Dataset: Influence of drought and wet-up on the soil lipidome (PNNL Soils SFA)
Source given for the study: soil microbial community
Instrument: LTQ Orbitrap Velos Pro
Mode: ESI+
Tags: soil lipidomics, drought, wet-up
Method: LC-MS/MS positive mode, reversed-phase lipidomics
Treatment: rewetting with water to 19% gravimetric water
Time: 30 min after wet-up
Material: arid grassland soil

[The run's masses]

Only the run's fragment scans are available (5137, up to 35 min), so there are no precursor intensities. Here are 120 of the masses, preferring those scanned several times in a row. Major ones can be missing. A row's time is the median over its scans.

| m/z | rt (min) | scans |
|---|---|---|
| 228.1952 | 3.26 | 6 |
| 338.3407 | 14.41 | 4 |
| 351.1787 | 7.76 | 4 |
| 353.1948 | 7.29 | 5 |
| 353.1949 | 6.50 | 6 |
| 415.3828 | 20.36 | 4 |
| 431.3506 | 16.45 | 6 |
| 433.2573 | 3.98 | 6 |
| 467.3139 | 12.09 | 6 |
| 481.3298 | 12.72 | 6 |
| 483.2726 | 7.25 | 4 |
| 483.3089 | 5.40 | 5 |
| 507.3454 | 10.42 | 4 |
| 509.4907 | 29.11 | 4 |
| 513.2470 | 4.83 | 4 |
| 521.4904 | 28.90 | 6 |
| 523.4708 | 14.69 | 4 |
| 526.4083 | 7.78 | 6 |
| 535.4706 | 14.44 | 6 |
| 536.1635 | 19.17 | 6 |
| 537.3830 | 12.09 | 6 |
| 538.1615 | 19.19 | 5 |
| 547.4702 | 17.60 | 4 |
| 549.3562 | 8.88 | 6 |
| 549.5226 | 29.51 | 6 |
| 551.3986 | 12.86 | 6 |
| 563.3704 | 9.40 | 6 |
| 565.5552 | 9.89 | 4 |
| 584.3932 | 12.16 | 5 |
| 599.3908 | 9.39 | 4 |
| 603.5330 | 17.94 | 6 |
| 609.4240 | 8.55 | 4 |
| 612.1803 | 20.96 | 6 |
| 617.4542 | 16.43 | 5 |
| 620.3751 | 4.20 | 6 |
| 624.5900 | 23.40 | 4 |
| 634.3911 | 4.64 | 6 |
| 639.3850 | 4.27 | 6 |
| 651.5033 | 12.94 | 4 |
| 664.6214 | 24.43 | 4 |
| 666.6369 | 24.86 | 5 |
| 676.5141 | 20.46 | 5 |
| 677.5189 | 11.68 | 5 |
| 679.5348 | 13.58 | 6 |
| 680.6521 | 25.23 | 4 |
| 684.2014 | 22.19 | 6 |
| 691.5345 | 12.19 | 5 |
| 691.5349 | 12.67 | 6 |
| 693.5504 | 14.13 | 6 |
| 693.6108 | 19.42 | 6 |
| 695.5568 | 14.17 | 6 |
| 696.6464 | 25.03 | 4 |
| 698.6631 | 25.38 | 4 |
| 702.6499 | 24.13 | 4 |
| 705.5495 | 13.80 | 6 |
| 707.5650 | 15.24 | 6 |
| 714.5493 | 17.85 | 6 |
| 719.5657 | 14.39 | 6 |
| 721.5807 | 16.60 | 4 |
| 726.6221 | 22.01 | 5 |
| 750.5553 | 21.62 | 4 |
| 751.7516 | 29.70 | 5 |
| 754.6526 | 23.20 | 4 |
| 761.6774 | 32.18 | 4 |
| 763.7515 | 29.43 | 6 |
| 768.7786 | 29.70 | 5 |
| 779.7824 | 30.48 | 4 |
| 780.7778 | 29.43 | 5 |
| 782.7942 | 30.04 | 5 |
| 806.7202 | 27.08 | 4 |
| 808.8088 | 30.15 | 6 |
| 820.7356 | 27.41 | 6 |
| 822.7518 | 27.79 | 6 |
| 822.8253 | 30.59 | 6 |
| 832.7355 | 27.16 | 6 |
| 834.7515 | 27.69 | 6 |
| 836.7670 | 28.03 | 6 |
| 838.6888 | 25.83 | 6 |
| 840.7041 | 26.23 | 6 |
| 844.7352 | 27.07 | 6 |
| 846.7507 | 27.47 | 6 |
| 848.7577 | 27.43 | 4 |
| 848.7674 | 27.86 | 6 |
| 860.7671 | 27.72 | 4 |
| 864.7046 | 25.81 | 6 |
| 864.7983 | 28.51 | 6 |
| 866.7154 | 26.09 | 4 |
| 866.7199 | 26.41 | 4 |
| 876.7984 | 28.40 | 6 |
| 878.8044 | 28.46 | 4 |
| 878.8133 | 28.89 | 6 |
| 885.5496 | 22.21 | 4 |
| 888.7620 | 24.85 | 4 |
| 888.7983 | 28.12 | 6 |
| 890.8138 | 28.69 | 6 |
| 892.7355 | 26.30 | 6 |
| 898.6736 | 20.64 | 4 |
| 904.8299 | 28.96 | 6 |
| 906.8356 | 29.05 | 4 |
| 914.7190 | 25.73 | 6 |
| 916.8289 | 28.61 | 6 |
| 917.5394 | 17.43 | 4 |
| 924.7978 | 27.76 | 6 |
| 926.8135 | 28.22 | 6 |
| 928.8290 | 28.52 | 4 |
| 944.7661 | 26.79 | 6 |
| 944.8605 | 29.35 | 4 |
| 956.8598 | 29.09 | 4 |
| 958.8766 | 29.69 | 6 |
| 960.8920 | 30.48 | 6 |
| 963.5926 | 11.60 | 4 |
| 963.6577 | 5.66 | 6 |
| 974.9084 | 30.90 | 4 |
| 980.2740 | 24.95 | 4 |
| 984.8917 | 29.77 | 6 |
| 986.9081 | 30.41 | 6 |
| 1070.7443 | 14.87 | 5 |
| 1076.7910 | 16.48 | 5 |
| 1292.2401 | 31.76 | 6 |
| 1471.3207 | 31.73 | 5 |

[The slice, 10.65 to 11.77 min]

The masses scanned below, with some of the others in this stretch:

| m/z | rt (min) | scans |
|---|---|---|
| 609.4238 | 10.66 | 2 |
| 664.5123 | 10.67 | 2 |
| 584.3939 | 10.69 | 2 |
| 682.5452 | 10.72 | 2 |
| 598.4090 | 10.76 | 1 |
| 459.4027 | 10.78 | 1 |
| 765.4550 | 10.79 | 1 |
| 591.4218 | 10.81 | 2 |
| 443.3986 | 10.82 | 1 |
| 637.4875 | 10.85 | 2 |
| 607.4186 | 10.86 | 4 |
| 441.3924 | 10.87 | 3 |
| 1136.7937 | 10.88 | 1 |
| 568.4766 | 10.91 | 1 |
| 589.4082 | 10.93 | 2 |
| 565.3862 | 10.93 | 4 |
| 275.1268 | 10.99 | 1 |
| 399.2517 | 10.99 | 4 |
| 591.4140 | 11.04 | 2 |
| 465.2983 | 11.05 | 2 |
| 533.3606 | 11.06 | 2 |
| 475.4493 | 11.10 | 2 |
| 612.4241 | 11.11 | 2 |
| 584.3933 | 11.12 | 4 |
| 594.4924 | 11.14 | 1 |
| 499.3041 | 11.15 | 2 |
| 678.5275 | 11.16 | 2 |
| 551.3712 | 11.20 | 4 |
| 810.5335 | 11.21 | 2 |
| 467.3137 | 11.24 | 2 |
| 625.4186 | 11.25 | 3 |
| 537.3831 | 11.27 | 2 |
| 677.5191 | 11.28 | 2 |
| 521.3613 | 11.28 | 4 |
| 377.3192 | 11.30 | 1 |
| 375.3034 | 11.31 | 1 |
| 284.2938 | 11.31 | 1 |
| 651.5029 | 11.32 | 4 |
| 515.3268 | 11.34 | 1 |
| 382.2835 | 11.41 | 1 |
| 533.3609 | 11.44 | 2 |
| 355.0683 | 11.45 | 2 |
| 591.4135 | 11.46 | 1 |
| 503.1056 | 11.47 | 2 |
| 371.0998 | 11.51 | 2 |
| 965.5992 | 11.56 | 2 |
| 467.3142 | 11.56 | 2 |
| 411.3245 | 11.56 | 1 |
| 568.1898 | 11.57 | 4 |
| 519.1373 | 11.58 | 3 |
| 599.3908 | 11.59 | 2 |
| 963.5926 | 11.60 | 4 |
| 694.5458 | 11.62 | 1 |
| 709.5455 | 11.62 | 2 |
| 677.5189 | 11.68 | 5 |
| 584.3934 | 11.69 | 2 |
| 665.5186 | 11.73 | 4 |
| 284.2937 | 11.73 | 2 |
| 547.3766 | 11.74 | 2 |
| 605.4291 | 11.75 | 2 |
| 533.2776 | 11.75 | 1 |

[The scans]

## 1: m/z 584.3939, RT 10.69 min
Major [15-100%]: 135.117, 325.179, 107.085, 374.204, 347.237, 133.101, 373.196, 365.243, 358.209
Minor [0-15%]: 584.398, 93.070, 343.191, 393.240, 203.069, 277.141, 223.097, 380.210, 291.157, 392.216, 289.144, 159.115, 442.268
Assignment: By mass alone: 159.115 C12H15+, 135.117 C10H15+, 133.101 C10H13+, 107.085 C8H11+, 93.070 C7H9+. No formula scored well. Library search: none.

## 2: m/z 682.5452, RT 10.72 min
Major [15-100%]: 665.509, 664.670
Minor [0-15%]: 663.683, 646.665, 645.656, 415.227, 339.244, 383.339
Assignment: Likely inorganic or metal-containing ion.

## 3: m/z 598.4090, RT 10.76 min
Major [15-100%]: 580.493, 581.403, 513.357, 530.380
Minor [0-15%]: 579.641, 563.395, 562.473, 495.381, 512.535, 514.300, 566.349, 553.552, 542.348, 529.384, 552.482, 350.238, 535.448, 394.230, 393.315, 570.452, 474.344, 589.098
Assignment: Best ion formula, uncertain: C36H56NO6+. This ion alone may not settle the call.
Fragment ions: 581.403 C36H55NO5+•; 563.395 C36H53NO4+•; 542.348 C32H48NO6+ (C4H8 lost); 530.380 C32H52NO5+ (C4H4O lost); 513.357 C32H49O5+ (C4H7NO lost); 495.381 C33H51O3+

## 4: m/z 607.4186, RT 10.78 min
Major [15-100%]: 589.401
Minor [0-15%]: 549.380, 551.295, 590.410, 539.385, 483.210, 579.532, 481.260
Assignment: Best ion formula, uncertain: C35H59O8+. This scan alone may not settle the call.

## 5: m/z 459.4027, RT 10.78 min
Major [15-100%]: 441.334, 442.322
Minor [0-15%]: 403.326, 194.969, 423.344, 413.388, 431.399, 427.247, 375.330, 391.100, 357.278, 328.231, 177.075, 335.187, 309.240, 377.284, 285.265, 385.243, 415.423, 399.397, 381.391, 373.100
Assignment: Best ion formula, uncertain: C27H55O5+. This scan alone may not settle the call. Much of the strong signal is not assigned to this ion.

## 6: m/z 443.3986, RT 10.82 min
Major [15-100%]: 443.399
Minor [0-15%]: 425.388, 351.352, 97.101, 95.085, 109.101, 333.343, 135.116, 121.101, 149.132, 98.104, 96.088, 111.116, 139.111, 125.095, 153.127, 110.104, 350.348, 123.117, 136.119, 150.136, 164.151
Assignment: Best ion formula, uncertain: C27H53O4+. What was isolated is the M+2 isotope of that ion.

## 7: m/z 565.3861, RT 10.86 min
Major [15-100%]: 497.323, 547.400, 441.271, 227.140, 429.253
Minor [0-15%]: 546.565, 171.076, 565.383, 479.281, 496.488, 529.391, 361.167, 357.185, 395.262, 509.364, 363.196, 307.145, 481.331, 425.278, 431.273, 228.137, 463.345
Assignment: Best ion formula, uncertain: C36H53O5+. This scan alone may not settle the call. Much of the strong signal is not assigned to this ion.

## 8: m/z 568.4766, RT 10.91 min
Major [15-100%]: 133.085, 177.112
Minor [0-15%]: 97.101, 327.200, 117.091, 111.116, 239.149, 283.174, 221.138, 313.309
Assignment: Tentatively CCCCCCCCCCCCCCCCOCCOCCOCCOCCOCCOCCOCCO or a related isomer (C30H62O8, [M+NH4]+).
Fragment ions: 327.200 C14H31O8+; 117.091 C6H13O2+; 111.116 C8H15+; 97.101 C7H13+

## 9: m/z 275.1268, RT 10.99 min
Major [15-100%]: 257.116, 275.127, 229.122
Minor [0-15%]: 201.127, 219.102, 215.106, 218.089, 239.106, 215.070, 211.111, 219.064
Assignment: The ion is C16H19O4+.
Fragment ions: 275.127 precursor; 257.116 C16H17O3+ (H2O lost); 229.122 C15H17O2+ (CH2O2 lost); 215.106 C14H15O2+ (C2H4O2 lost); 201.127 C14H17O+ (C2H2O3 lost)

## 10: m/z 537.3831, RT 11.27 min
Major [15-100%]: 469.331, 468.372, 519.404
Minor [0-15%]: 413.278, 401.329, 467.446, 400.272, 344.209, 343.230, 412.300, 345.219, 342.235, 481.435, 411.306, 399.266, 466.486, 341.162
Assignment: Best ion formula, uncertain: C35H51O4+. What was isolated is the M+2 isotope of that ion.

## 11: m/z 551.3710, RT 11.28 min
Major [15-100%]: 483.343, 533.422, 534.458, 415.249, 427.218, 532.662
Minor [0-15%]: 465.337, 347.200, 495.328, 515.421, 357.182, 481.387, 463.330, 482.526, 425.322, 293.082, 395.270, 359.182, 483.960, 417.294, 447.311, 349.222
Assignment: The ion is C35H51O5+. This scan alone may not settle the call.

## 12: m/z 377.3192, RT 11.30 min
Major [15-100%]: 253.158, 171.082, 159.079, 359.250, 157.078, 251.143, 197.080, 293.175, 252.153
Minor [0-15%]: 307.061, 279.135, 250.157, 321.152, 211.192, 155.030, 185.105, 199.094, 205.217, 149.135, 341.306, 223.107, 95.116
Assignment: Best ion formula, uncertain: C28H41+. This scan alone may not settle the call. Much of the strong signal is not assigned to this ion.

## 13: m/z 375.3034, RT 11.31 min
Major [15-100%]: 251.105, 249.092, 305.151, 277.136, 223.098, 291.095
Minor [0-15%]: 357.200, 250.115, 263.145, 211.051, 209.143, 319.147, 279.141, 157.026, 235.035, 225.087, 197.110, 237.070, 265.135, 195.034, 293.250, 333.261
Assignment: The ion is C28H39+. This scan alone may not settle the call. Much of the strong signal is not assigned to this ion.

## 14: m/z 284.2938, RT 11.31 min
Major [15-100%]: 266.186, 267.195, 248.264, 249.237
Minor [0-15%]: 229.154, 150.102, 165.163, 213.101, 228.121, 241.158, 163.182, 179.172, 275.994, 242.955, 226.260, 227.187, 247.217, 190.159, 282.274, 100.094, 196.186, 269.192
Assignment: Best ion formula, uncertain: C18H38NO+. Much of the strong signal is not assigned to this ion.

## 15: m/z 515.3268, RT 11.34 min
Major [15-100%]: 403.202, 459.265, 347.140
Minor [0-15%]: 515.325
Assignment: Likely formula C31H47O4P ([M+H]+, ion C31H48O4P+).
Fragment ions: 515.325 precursor; 459.265 C27H40O4P+ (C4H8 lost); 403.202 C23H32O4P+; 347.140 C19H24O4P+

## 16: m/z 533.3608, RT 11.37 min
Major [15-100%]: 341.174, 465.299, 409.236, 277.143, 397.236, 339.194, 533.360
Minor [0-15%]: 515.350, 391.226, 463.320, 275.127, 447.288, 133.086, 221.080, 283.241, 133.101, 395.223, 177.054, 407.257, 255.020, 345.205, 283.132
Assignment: Best ion formula, uncertain: C35H49O4+.
Fragment ions: 533.360 precursor; 515.350 C35H47O3+ (H2O lost); 465.299 C30H41O4+ (C5H8 lost); 463.320 C31H43O3+ (C4H6O lost); 447.288 C30H39O3+ (C5H10O lost); 409.236 C26H33O4+; 397.236 C25H33O4+; 391.226 C26H31O3+; 341.174 C21H25O4+; 339.194 C22H27O3+; 283.241 C21H31+; 277.143 C16H21O4+; 275.127 C16H19O4+; 221.080 C12H13O4+; 177.054 C10H9O3+; 133.101 C10H13+

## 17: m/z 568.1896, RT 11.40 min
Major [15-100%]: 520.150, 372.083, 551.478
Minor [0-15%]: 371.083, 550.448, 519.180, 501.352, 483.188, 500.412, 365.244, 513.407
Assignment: Likely siloxane background ion. This scan alone may not settle the call.

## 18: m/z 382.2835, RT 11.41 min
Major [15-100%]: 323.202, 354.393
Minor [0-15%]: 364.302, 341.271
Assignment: Best ion formula, uncertain: C24H36N3O+. This scan alone may not settle the call.

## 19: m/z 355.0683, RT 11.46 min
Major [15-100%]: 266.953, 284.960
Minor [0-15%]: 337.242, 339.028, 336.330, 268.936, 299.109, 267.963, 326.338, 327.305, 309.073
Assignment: Likely siloxane background ion. This scan alone may not settle the call.

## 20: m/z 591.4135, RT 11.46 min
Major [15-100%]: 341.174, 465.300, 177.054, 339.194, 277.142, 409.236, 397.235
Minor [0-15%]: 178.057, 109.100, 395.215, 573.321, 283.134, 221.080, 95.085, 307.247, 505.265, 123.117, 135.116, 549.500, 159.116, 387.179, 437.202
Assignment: By mass alone: 109.100 C8H13+, 95.085 C7H11+. Ranked ion formulas (unconfirmed): C37H55N2O4+ 0.24. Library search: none.

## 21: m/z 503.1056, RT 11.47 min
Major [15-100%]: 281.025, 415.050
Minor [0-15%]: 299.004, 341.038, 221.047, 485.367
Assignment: Likely siloxane background ion. This scan alone may not settle the call.

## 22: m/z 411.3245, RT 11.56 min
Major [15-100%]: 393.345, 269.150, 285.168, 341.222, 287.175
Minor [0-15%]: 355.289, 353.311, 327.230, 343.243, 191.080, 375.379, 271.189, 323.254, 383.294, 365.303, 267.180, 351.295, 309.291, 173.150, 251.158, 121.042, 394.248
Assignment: Best ion formula, uncertain: C28H43O2+. This scan alone may not settle the call. Much of the strong signal is not assigned to this ion.

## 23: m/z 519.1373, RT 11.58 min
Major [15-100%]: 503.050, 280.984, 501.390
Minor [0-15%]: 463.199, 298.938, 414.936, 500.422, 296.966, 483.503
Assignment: Likely siloxane background ion. This scan alone may not settle the call.

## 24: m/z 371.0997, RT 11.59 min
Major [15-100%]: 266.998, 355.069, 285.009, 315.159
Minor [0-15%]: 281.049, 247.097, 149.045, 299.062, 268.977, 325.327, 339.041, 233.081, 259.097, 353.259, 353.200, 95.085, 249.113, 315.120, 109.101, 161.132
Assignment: Likely siloxane background ion.

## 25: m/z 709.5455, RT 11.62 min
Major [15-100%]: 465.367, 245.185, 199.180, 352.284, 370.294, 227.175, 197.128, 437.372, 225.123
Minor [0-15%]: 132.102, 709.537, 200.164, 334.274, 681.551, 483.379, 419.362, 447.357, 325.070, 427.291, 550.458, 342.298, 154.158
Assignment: Likely formula C39H72N4O7 ([M+H]+, ion C39H73N4O7+).
Fragment ions: 709.537 precursor; 681.551 C38H73N4O6+ (CO lost); 483.379 C27H51N2O5+; 465.367 C27H49N2O4+; 447.357 C27H47N2O3+; 437.372 C26H49N2O3+; 419.362 C26H47N2O2+; 370.294 C21H40NO4+; 352.284 C21H38NO3+; 334.274 C21H36NO2+; 245.185 C12H25N2O3+; 227.175 C12H23N2O2+; 225.123 C11H17N2O3+; 200.164 C11H22NO2+; 199.180 C11H23N2O+; 197.128 C10H17N2O2+; 132.102 C6H14NO2+

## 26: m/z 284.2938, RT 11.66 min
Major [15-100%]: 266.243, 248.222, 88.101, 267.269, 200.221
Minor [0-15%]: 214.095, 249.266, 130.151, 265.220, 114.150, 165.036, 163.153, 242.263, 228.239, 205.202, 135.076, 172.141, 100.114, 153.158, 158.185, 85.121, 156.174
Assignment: The ion is C18H38NO+.

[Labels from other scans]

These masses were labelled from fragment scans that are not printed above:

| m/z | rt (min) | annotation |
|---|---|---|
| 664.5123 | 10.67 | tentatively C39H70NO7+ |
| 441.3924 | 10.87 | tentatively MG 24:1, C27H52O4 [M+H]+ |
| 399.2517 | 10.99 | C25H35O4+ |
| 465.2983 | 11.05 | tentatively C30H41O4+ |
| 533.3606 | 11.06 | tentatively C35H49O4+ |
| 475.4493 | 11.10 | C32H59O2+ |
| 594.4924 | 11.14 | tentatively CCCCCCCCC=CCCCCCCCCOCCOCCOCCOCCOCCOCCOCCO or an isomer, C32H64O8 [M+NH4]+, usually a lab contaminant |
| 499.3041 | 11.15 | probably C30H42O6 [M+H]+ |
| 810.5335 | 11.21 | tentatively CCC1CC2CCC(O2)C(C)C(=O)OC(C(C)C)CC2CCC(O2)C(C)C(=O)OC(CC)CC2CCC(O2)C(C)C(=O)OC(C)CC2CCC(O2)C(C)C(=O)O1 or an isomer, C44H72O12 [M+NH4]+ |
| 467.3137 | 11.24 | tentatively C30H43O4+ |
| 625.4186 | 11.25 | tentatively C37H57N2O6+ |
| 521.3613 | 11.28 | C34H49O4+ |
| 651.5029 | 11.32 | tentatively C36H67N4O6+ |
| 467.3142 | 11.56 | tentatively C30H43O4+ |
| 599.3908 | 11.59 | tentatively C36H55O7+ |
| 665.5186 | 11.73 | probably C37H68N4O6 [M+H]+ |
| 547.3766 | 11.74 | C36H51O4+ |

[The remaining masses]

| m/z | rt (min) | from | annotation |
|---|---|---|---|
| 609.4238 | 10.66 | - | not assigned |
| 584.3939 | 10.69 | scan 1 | not assigned |
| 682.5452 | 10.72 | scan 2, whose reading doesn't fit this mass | not assigned |
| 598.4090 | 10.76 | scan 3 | tentatively C36H56NO6+ |
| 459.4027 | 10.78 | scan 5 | tentatively C27H55O5+ (the spectrum may be mixed) |
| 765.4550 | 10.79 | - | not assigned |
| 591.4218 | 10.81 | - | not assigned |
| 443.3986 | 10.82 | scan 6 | perhaps an isotope peak of C27H53O4+ |
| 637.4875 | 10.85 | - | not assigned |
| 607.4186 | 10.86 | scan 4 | tentatively C35H59O8+ |
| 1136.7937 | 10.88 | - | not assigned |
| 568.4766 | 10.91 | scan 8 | tentatively CCCCCCCCCCCCCCCCOCCOCCOCCOCCOCCOCCOCCO or an isomer, C30H62O8 [M+NH4]+, usually a lab contaminant |
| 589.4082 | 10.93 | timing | probably [M+K]+ of the molecule that gives 568.4766 (tentatively CCCCCCCCCCCCCCCCOCCOCCOCCOCCOCCOCCOCCO or an isomer), usually a lab contaminant |
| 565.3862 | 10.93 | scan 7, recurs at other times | tentatively C36H53O5+ (the spectrum may be mixed) (perhaps background, or a peak's tail) |
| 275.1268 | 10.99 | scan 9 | C16H19O4+ |
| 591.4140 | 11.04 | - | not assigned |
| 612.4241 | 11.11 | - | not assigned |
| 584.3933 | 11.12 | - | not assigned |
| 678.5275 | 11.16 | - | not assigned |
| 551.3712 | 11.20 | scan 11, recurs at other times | probably C35H51O5+ (perhaps background, or a peak's tail) |
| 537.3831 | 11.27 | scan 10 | perhaps an isotope peak of C35H51O4+ |
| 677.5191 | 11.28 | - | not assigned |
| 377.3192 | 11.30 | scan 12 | tentatively C28H41+ (the spectrum may be mixed) |
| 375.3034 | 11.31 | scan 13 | probably C28H39+ (the spectrum may be mixed) |
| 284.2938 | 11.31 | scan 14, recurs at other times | tentatively C18H38NO+ (the spectrum may be mixed) (perhaps background, or a peak's tail) |
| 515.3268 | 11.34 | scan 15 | probably C31H47O4P [M+H]+ |
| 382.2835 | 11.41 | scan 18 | tentatively C24H36N3O+ |
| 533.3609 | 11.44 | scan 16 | tentatively C35H49O4+ |
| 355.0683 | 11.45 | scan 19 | probably a siloxane background ion |
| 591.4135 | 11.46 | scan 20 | not assigned |
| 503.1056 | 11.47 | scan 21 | probably a siloxane background ion |
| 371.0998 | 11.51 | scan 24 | probably a siloxane background ion |
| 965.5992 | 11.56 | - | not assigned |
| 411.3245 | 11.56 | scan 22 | tentatively C28H43O2+ (the spectrum may be mixed) |
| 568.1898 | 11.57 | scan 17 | probably a siloxane background ion |
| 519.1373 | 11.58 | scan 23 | probably a siloxane background ion |
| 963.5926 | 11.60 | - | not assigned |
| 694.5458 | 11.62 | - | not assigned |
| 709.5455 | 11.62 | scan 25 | probably C39H72N4O7 [M+H]+ |
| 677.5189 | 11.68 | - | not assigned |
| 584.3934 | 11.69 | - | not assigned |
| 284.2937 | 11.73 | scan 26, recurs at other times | probably C18H38NO+ (perhaps background, or a peak's tail) |
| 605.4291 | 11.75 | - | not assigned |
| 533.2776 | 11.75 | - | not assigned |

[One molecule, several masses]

- At 10.91 min, 2 masses probably come from one molecule, tentatively CCCCCCCCCCCCCCCCOCCOCCOCCOCCOCCOCCOCCO or an isomer (C30H62O8), usually a lab contaminant: 568.4766 [M+NH4]+ and 589.4082 [M+K]+.